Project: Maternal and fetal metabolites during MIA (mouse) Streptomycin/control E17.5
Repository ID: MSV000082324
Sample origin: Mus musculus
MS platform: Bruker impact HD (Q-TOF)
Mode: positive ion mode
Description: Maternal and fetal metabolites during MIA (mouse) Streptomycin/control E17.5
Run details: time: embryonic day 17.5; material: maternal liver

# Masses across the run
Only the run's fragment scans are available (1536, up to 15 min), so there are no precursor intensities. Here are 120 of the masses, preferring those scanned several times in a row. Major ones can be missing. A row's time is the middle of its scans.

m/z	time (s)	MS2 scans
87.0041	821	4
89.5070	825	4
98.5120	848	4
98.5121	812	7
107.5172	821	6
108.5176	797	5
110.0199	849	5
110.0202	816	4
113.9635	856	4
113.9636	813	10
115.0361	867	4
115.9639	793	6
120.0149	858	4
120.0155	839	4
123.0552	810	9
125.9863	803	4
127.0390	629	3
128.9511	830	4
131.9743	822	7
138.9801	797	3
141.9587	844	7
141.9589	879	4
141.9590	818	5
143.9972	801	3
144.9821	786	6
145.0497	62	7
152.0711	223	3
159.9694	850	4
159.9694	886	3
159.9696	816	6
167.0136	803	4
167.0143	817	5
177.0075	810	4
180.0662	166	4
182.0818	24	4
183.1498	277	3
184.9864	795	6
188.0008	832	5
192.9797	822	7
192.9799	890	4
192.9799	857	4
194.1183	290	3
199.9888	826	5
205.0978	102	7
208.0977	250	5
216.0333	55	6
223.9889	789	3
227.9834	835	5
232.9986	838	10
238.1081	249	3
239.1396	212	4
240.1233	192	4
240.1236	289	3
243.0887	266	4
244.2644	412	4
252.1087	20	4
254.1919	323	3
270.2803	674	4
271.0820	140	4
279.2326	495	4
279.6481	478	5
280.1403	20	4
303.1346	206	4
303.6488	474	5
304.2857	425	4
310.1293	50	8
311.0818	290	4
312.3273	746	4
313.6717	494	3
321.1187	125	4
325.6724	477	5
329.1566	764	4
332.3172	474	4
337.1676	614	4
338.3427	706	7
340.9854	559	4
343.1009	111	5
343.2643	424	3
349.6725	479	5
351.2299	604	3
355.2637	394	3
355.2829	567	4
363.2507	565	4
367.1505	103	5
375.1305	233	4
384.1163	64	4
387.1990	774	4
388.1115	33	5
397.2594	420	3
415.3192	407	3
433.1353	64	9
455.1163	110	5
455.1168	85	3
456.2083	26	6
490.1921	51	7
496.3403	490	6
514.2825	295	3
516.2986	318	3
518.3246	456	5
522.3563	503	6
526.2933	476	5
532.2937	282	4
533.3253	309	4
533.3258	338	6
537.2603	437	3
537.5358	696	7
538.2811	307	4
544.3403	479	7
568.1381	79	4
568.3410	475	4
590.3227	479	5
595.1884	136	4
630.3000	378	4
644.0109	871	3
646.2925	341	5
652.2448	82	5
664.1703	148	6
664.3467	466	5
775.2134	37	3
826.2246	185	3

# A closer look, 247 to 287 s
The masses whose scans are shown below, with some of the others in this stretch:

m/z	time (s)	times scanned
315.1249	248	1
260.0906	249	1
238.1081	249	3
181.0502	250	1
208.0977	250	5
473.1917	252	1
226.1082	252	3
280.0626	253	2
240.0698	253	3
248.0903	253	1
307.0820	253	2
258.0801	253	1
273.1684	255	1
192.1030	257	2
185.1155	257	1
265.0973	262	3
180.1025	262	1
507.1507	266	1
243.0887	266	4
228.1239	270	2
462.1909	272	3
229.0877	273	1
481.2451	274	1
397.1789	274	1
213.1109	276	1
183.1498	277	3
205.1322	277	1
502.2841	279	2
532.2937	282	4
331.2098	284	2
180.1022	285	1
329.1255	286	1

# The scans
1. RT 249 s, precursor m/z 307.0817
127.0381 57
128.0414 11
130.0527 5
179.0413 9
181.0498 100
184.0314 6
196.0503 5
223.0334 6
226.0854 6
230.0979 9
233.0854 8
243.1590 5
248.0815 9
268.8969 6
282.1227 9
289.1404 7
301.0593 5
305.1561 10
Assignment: Ion formula probably C15H15O7+. (p = 0.59).
Peak formulas, by exact mass: 127.0381 = C6H7O3+; 181.0498 = C9H9O4+

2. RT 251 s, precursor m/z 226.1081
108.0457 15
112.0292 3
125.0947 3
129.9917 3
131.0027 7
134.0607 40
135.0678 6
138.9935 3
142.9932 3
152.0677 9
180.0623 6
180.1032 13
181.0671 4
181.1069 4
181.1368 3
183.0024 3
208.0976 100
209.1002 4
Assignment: C11H16NO4+; most likely C11H15NO4 as [M+H]+. No structure assigned. (p = 0.97).
Peak formulas, by exact mass: 108.0457 = C6H6NO+; 134.0607 = C8H8NO+; 180.1032 = C10H14NO2+; 208.0976 = C11H14NO3+
Chance of each structure for C11H15NO4 [M+H]+: CCOC(=O)C(C)n1c(C=O)ccc1CO (in silico), p=15%; other, p=85%

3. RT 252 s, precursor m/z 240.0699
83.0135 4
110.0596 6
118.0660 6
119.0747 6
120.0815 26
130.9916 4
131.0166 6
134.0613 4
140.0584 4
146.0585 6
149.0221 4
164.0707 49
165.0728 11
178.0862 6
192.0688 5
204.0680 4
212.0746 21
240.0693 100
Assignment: Ion formula probably C11H14NO3S+. (p = 0.58).
Peak formulas, by exact mass: 83.0135 = C4H3O2+; 110.0596 = C6H8NO+; 118.0660 = C8H8N+; 120.0815 = C8H10N+; 131.0166 = C5H7O2S+; 134.0613 = C8H8NO+; 164.0707 = C9H10NO2+; 178.0862 = C10H12NO2+; 212.0746 = C10H14NO2S+; 240.0693 = C11H14NO3S+ precursor
Chance of each structure for C11H13NO3S [M+H]+: CSCCC1C(=O)OCc2ccc(C=O)n21, p=10%; other, p=90%

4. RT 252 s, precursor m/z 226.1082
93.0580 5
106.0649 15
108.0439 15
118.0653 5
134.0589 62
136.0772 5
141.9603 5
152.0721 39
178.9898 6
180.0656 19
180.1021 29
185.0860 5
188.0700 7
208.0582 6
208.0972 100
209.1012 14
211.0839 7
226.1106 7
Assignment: C11H16NO4+; most likely C11H15NO4 as [M+H]+. No structure assigned. (p = 0.96).
Peak formulas, by exact mass: 106.0649 = C7H8N+; 108.0439 = C6H6NO+; 118.0653 = C8H8N+; 136.0772 = C8H10NO+; 152.0721 = C8H10NO2+; 180.0656 = C9H10NO3+; 180.1021 = C10H14NO2+; 208.0972 = C11H14NO3+
Chance of each structure for C11H15NO4 [M+H]+: CCOC(=O)C(C)n1c(C=O)ccc1CO (in silico), p=15%; other, p=85%

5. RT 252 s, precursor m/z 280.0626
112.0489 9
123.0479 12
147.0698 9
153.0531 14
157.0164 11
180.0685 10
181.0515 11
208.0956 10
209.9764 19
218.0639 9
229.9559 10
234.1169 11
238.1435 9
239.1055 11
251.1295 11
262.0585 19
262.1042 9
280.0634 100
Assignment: Ion formula probably C11H15NNaO4S+. This ion alone may not settle the call.

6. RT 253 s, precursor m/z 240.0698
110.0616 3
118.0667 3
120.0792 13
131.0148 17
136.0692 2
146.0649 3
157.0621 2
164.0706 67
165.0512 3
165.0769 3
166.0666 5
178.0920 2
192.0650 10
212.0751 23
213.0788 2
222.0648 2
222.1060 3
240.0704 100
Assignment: Ion formula probably C11H14NO3S+. (p = 0.58).
Peak formulas, by exact mass: 110.0616 = C6H8NO+; 164.0706 = C9H10NO2+; 192.0650 = C10H10NO3+; 212.0751 = C10H14NO2S+; 240.0704 = C11H14NO3S+ precursor
Chance of each structure for C11H13NO3S [M+H]+: CSCCC1C(=O)OCc2ccc(C=O)n21, p=10%; other, p=90%

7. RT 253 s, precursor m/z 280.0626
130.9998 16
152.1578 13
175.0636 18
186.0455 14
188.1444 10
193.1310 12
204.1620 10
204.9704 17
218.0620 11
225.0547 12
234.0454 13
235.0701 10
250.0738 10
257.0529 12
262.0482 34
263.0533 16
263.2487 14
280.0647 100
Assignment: Ion formula probably C11H15NNaO4S+. This ion alone may not settle the call.

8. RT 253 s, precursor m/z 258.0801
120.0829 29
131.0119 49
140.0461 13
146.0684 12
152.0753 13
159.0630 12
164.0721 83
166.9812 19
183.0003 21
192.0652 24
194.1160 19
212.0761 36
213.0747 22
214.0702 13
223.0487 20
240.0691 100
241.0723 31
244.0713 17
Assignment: C11H16NO4S+; most likely C11H15NO4S as [M+H]+. No structure assigned. (p = 0.81).
Peak formulas, by exact mass: 164.0721 = C9H10NO2+; 192.0652 = C10H10NO3+; 212.0761 = C10H14NO2S+; 240.0691 = C11H14NO3S+

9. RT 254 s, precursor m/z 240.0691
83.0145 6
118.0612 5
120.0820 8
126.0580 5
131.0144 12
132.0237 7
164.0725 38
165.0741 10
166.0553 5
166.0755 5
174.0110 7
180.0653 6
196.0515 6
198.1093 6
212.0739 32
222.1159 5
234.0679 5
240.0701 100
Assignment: Elutes with scan 8, and the two masses fit one molecule, C11H15NO4S, as [M+H]+ there and [M+H-H2O]+ here. The ion is then C11H14NO3S+.

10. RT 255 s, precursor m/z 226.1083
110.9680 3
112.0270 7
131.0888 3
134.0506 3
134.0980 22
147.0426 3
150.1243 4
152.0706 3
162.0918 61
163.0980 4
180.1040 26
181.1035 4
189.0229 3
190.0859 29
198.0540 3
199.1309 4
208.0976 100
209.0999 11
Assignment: C11H16NO4+; most likely C11H15NO4 as [M+H]+. No structure assigned. (p = 0.96).
Peak formulas, by exact mass: 134.0980 = C9H12N+; 162.0918 = C10H12NO+; 190.0859 = C11H12NO2+; 208.0976 = C11H14NO3+

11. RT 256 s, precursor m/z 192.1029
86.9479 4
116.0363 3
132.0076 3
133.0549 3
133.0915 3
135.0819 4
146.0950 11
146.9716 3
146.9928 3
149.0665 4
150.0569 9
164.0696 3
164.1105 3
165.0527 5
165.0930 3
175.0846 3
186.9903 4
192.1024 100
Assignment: Ion formula probably C11H14NO2+.

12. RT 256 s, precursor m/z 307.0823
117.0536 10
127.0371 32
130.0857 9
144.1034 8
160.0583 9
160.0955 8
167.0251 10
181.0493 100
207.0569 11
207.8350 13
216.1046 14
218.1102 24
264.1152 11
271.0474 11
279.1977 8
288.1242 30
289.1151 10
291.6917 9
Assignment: Ion formula probably C15H15O7+.

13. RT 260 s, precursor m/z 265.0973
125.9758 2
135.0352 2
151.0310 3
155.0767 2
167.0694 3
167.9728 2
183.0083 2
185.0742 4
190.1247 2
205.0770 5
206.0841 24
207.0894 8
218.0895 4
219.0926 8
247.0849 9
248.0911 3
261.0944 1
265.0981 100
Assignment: C16H13N2O2+; most likely C16H12N2O2 as [M+H]+. No structure assigned. (p = 0.94).
Peak formulas, by exact mass: 205.0770 = C14H9N2+; 219.0926 = C15H11N2+; 265.0981 = C16H13N2O2+ precursor
Chance of each structure for C16H12N2O2 [M+H]+: Perlolyrine, OCc1ccc(-c2nccc3c2[nH]c2ccccc23)o1, p=47%; OCc1ccc(-c2nccc3[nH]c4ccccc4c23)o1, p=9%; [2-(9H-pyrido[3,4-b]indol-1-yl)furan-3-yl]methanol, OCc1ccoc1-c1nccc2c1[nH]c1ccccc12, p=7%; other, p=37%

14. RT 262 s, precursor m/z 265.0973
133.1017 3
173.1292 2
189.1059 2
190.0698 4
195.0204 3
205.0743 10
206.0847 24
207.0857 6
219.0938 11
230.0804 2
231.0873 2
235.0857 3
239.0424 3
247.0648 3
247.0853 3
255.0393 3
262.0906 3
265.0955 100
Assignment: C16H13N2O2+; most likely C16H12N2O2 as [M+H]+. No structure assigned. (p = 0.90).
Peak formulas, by exact mass: 219.0938 = C15H11N2+; 235.0857 = C15H11N2O+; 247.0853 = C16H11N2O+; 265.0955 = C16H13N2O2+ precursor
Chance of each structure for C16H12N2O2 [M+H]+: Perlolyrine, OCc1ccc(-c2nccc3c2[nH]c2ccccc23)o1, p=47%; OCc1ccc(-c2nccc3[nH]c4ccccc4c23)o1, p=10%; [2-(9H-pyrido[3,4-b]indol-1-yl)furan-3-yl]methanol, OCc1ccoc1-c1nccc2c1[nH]c1ccccc12, p=5%; other, p=38%

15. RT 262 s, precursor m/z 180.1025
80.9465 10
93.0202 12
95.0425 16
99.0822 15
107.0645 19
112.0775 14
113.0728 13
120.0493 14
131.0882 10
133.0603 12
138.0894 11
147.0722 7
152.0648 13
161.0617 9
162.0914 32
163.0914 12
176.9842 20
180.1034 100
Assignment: C10H14NO2+; most likely C10H13NO2 as [M+H]+. No structure assigned.

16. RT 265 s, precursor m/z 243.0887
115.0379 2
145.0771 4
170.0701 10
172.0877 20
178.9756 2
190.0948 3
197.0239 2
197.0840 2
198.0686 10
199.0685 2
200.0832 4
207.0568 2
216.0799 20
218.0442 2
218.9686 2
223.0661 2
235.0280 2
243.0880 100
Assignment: Likely lumichrome, Cc1cc2nc3[nH]c(=O)[nH]c(=O)c3nc2cc1C (C12H10N4O2, [M+H]+).

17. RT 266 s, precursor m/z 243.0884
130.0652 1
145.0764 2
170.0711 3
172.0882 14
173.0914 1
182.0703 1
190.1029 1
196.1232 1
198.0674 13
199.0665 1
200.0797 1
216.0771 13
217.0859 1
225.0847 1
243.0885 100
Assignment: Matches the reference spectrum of lumichrome. Formula C12H10N4O2, ion [M+H]+, structure O=c1[nH]c(=O)c2nc3cc(C)c(C)cc3nc2[nH]1. (Organoheterocyclic compounds > Pteridines and derivatives).
Peak formulas, by exact mass: 130.0652 = C9H8N+; 145.0764 = C9H9N2+; 170.0711 = C10H8N3+; 172.0882 = C10H10N3+; 198.0674 = C11H8N3O+; 216.0771 = C11H10N3O2+; 243.0885 = C12H11N4O2+ precursor

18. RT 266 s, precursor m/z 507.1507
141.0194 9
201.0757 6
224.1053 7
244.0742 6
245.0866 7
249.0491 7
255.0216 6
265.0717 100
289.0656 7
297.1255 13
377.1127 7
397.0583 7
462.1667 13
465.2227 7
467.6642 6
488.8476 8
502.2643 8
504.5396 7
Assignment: Elutes with scan 16, and together they fit one molecule, C12H10N4O2, as [M+H]+ there and [2M+Na]+ here. Without that clue: Ion formula probably C24H27O12+. (p = 0.57).
Peak formulas, by exact mass: 141.0194 = C6H5O4+; 201.0757 = C9H13O5+; 245.0866 = C7H17O9+; 265.0717 = C13H13O6+

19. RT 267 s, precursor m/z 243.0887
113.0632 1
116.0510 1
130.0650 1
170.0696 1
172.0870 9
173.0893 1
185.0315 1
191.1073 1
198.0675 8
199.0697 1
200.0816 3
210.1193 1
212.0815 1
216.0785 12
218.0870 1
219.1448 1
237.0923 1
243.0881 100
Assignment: C12H10N4O2, [M+H]+: lumichrome or an isomer (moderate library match). Cc1cc2nc3[nH]c(=O)[nH]c(=O)c3nc2cc1C. Class: Organoheterocyclic compounds / Pteridines and derivatives.
Peak formulas, by exact mass: 130.0650 = C9H8N+; 172.0870 = C10H10N3+; 198.0675 = C11H8N3O+; 200.0816 = C11H10N3O+; 216.0785 = C11H10N3O2+; 243.0881 = C12H11N4O2+ precursor

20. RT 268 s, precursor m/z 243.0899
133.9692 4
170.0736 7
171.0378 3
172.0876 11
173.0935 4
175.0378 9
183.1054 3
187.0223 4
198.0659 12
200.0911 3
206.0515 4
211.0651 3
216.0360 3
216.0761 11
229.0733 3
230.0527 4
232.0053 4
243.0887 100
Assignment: [M+H]+ of C12H10N4O2; a weak lead is lumichrome, Cc1cc2nc3[nH]c(=O)[nH]c(=O)c3nc2cc1C or something close to it.

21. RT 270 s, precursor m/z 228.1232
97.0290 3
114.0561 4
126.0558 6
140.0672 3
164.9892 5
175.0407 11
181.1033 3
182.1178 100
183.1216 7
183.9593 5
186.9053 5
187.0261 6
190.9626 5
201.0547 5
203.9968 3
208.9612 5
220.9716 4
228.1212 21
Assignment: C11H18NO4+; most likely C11H17NO4 as [M+H]+. No structure assigned. (p = 0.81). Class: Carboxylic acids and derivatives.
Peak formulas, by exact mass: 126.0558 = C6H8NO2+; 182.1178 = C10H16NO2+; 228.1212 = C11H18NO4+ precursor

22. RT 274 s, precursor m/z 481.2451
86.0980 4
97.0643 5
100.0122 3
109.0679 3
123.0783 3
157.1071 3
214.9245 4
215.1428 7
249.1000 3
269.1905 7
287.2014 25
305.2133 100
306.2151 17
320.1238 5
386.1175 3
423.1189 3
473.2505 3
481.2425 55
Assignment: C25H37O9+; most likely C25H36O9 as [M+H]+. No structure assigned. (p = 0.91). Class: Steroids and steroid derivatives.
Peak formulas, by exact mass: 97.0643 = C6H9O+; 215.1428 = C15H19O+; 269.1905 = C19H25O+; 287.2014 = C19H27O2+; 305.2133 = C19H29O3+; 481.2425 = C25H37O9+ precursor

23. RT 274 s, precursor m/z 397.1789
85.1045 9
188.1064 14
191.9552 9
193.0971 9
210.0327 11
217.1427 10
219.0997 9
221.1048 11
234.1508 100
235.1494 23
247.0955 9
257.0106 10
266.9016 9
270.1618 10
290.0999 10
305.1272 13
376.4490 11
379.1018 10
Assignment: Ion formula probably C19H29N2O5S+. A better scan would help confirm this. (p = 0.69).
Peak formulas, by exact mass: 188.1064 = C12H14NO+; 193.0971 = C10H13N2O2+; 217.1427 = C11H21O4+; 219.0997 = C8H15N2O5+; 247.0955 = C14H15O4+

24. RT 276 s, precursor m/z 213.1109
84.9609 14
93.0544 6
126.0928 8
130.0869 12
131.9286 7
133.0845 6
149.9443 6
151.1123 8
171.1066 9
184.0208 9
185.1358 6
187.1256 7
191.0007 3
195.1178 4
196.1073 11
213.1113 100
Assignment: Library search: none. No formula scored well. Low-mass fragments fit 93.0544 C3H9O3+.

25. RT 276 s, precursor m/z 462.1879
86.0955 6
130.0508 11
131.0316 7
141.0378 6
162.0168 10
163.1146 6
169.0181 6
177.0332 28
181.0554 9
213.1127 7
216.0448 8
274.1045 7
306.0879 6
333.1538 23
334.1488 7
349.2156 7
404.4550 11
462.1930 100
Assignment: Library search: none. No formula scored well. Low-mass fragments fit 130.0508 C5H8NO3+, 86.0955 C5H12N+. Often a marker: 86.0955 (leucine or isoleucine immonium); isomers are possible.

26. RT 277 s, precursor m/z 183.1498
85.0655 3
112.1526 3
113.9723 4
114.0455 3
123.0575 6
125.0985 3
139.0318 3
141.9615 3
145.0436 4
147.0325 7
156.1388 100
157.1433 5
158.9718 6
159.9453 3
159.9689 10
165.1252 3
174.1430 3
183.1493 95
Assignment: C10H19N2O+; most likely C10H18N2O as [M+H]+. No structure assigned. A better scan would help confirm this. (p = 0.86).
Peak formulas, by exact mass: 156.1388 = C9H18NO+; 183.1493 = C10H19N2O+ precursor

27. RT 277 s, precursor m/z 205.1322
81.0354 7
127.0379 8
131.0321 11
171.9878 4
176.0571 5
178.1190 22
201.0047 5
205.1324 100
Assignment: Elutes with scan 26, and together they fit one molecule, C10H18N2O, as [M+H]+ there and [M+Na]+ here. The ion is then C10H18N2NaO+.

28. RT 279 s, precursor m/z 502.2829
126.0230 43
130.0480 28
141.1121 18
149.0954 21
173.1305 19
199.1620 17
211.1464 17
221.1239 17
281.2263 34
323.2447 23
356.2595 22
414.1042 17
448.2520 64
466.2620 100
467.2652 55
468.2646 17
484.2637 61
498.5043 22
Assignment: Ion formula probably C25H44NO7S+. A better scan would help confirm this.

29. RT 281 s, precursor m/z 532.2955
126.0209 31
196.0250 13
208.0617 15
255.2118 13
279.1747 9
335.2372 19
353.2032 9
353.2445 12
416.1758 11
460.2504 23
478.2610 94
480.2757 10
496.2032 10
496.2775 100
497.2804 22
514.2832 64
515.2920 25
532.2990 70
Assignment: C26H46NO8S+; most likely C26H45NO8S as [M+H]+. No structure assigned. (p = 0.91). Class: Steroids and steroid derivatives.
Peak formulas, by exact mass: 126.0209 = C2H8NO3S+; 196.0250 = C8H6NO5+; 208.0617 = C10H10NO4+; 255.2118 = C19H27+; 279.1747 = C20H23O+; 335.2372 = C24H31O+; 416.1758 = C19H30NO7S+; 478.2610 = C26H40NO5S+; 496.2775 = C26H42NO6S+; 514.2832 = C26H44NO7S+; 532.2990 = C26H46NO8S+ precursor

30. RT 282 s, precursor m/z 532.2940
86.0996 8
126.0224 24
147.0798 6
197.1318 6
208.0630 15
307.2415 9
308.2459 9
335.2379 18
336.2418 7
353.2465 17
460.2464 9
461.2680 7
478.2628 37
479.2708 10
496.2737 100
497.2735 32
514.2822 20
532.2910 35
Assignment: C26H46NO8S+; most likely C26H45NO8S as [M+H]+. No structure assigned. (p = 0.92). Class: Steroids and steroid derivatives.
Peak formulas, by exact mass: 126.0224 = C2H8NO3S+; 147.0798 = C10H11O+; 197.1318 = C15H17+; 208.0630 = C7H14NO4S+; 307.2415 = C23H31+; 308.2459 = C15H34NO5+; 335.2379 = C24H31O+; 353.2465 = C24H33O2+; 478.2628 = C26H40NO5S+; 479.2708 = C23H43O8S+; 496.2737 = C26H42NO6S+; 514.2822 = C26H44NO7S+; 532.2910 = C26H46NO8S+ precursor

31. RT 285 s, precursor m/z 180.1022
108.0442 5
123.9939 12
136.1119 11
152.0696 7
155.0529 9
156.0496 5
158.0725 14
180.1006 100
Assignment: C10H14NO2+; most likely C10H13NO2 as [M+H]+. No structure assigned.

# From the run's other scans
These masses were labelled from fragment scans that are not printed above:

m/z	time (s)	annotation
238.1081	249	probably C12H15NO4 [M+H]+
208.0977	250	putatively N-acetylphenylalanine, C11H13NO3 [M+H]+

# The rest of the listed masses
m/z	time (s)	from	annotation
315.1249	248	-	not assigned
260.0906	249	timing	probably [M+Na]+ of the molecule that gives 238.1081 (C12H15NO4)
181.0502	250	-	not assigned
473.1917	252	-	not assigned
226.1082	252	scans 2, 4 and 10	probably C11H15NO4 [M+H]+
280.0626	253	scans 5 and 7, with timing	probably [M+Na]+ of the molecule that gives 258.0801 (C11H15NO4S)
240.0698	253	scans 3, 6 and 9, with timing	probably [M+H-H2O]+ of the molecule that gives 258.0801 (C11H15NO4S)
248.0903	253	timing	probably [M+Na]+ of the molecule that gives 226.1082 (C11H15NO4)
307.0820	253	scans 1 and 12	tentatively C15H15O7+
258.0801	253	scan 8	probably C11H15NO4S [M+H]+
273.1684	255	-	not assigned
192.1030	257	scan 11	tentatively C11H14NO2+
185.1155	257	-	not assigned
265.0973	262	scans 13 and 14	probably C16H12N2O2 [M+H]+
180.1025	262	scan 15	probably C10H13NO2 [M+H]+
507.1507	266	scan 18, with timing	tentatively C24H27O12+, though it may just be [2M+Na]+ of the molecule that gives 243.0887 (likely lumichrome)
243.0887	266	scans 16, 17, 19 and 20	likely lumichrome, C12H10N4O2 [M+H]+
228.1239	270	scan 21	probably C11H17NO4 [M+H]+
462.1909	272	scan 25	not assigned
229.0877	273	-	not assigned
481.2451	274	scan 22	probably C25H36O9 [M+H]+
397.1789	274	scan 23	tentatively C19H29N2O5S+
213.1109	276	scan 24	not assigned
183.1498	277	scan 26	probably C10H18N2O [M+H]+
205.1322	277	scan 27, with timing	probably [M+Na]+ of the molecule that gives 183.1498 (C10H18N2O)
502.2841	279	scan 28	tentatively C25H44NO7S+
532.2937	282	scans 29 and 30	probably C26H45NO8S [M+H]+
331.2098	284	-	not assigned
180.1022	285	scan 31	probably C10H13NO2 [M+H]+
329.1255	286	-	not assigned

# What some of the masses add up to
- At 249 s, 2 masses probably come from one molecule, C12H15NO4: 238.1081 [M+H]+ and 260.0906 [M+Na]+.
- At 252 s, 2 masses probably come from one molecule, C11H15NO4: 226.1082 [M+H]+ and 248.0903 [M+Na]+.
- At 253 s, 3 masses probably come from one molecule, C11H15NO4S: 258.0801 [M+H]+, 280.0626 [M+Na]+ and 240.0698 [M+H-H2O]+.
- At 277 s, 2 masses probably come from one molecule, C10H18N2O: 183.1498 [M+H]+ and 205.1322 [M+Na]+.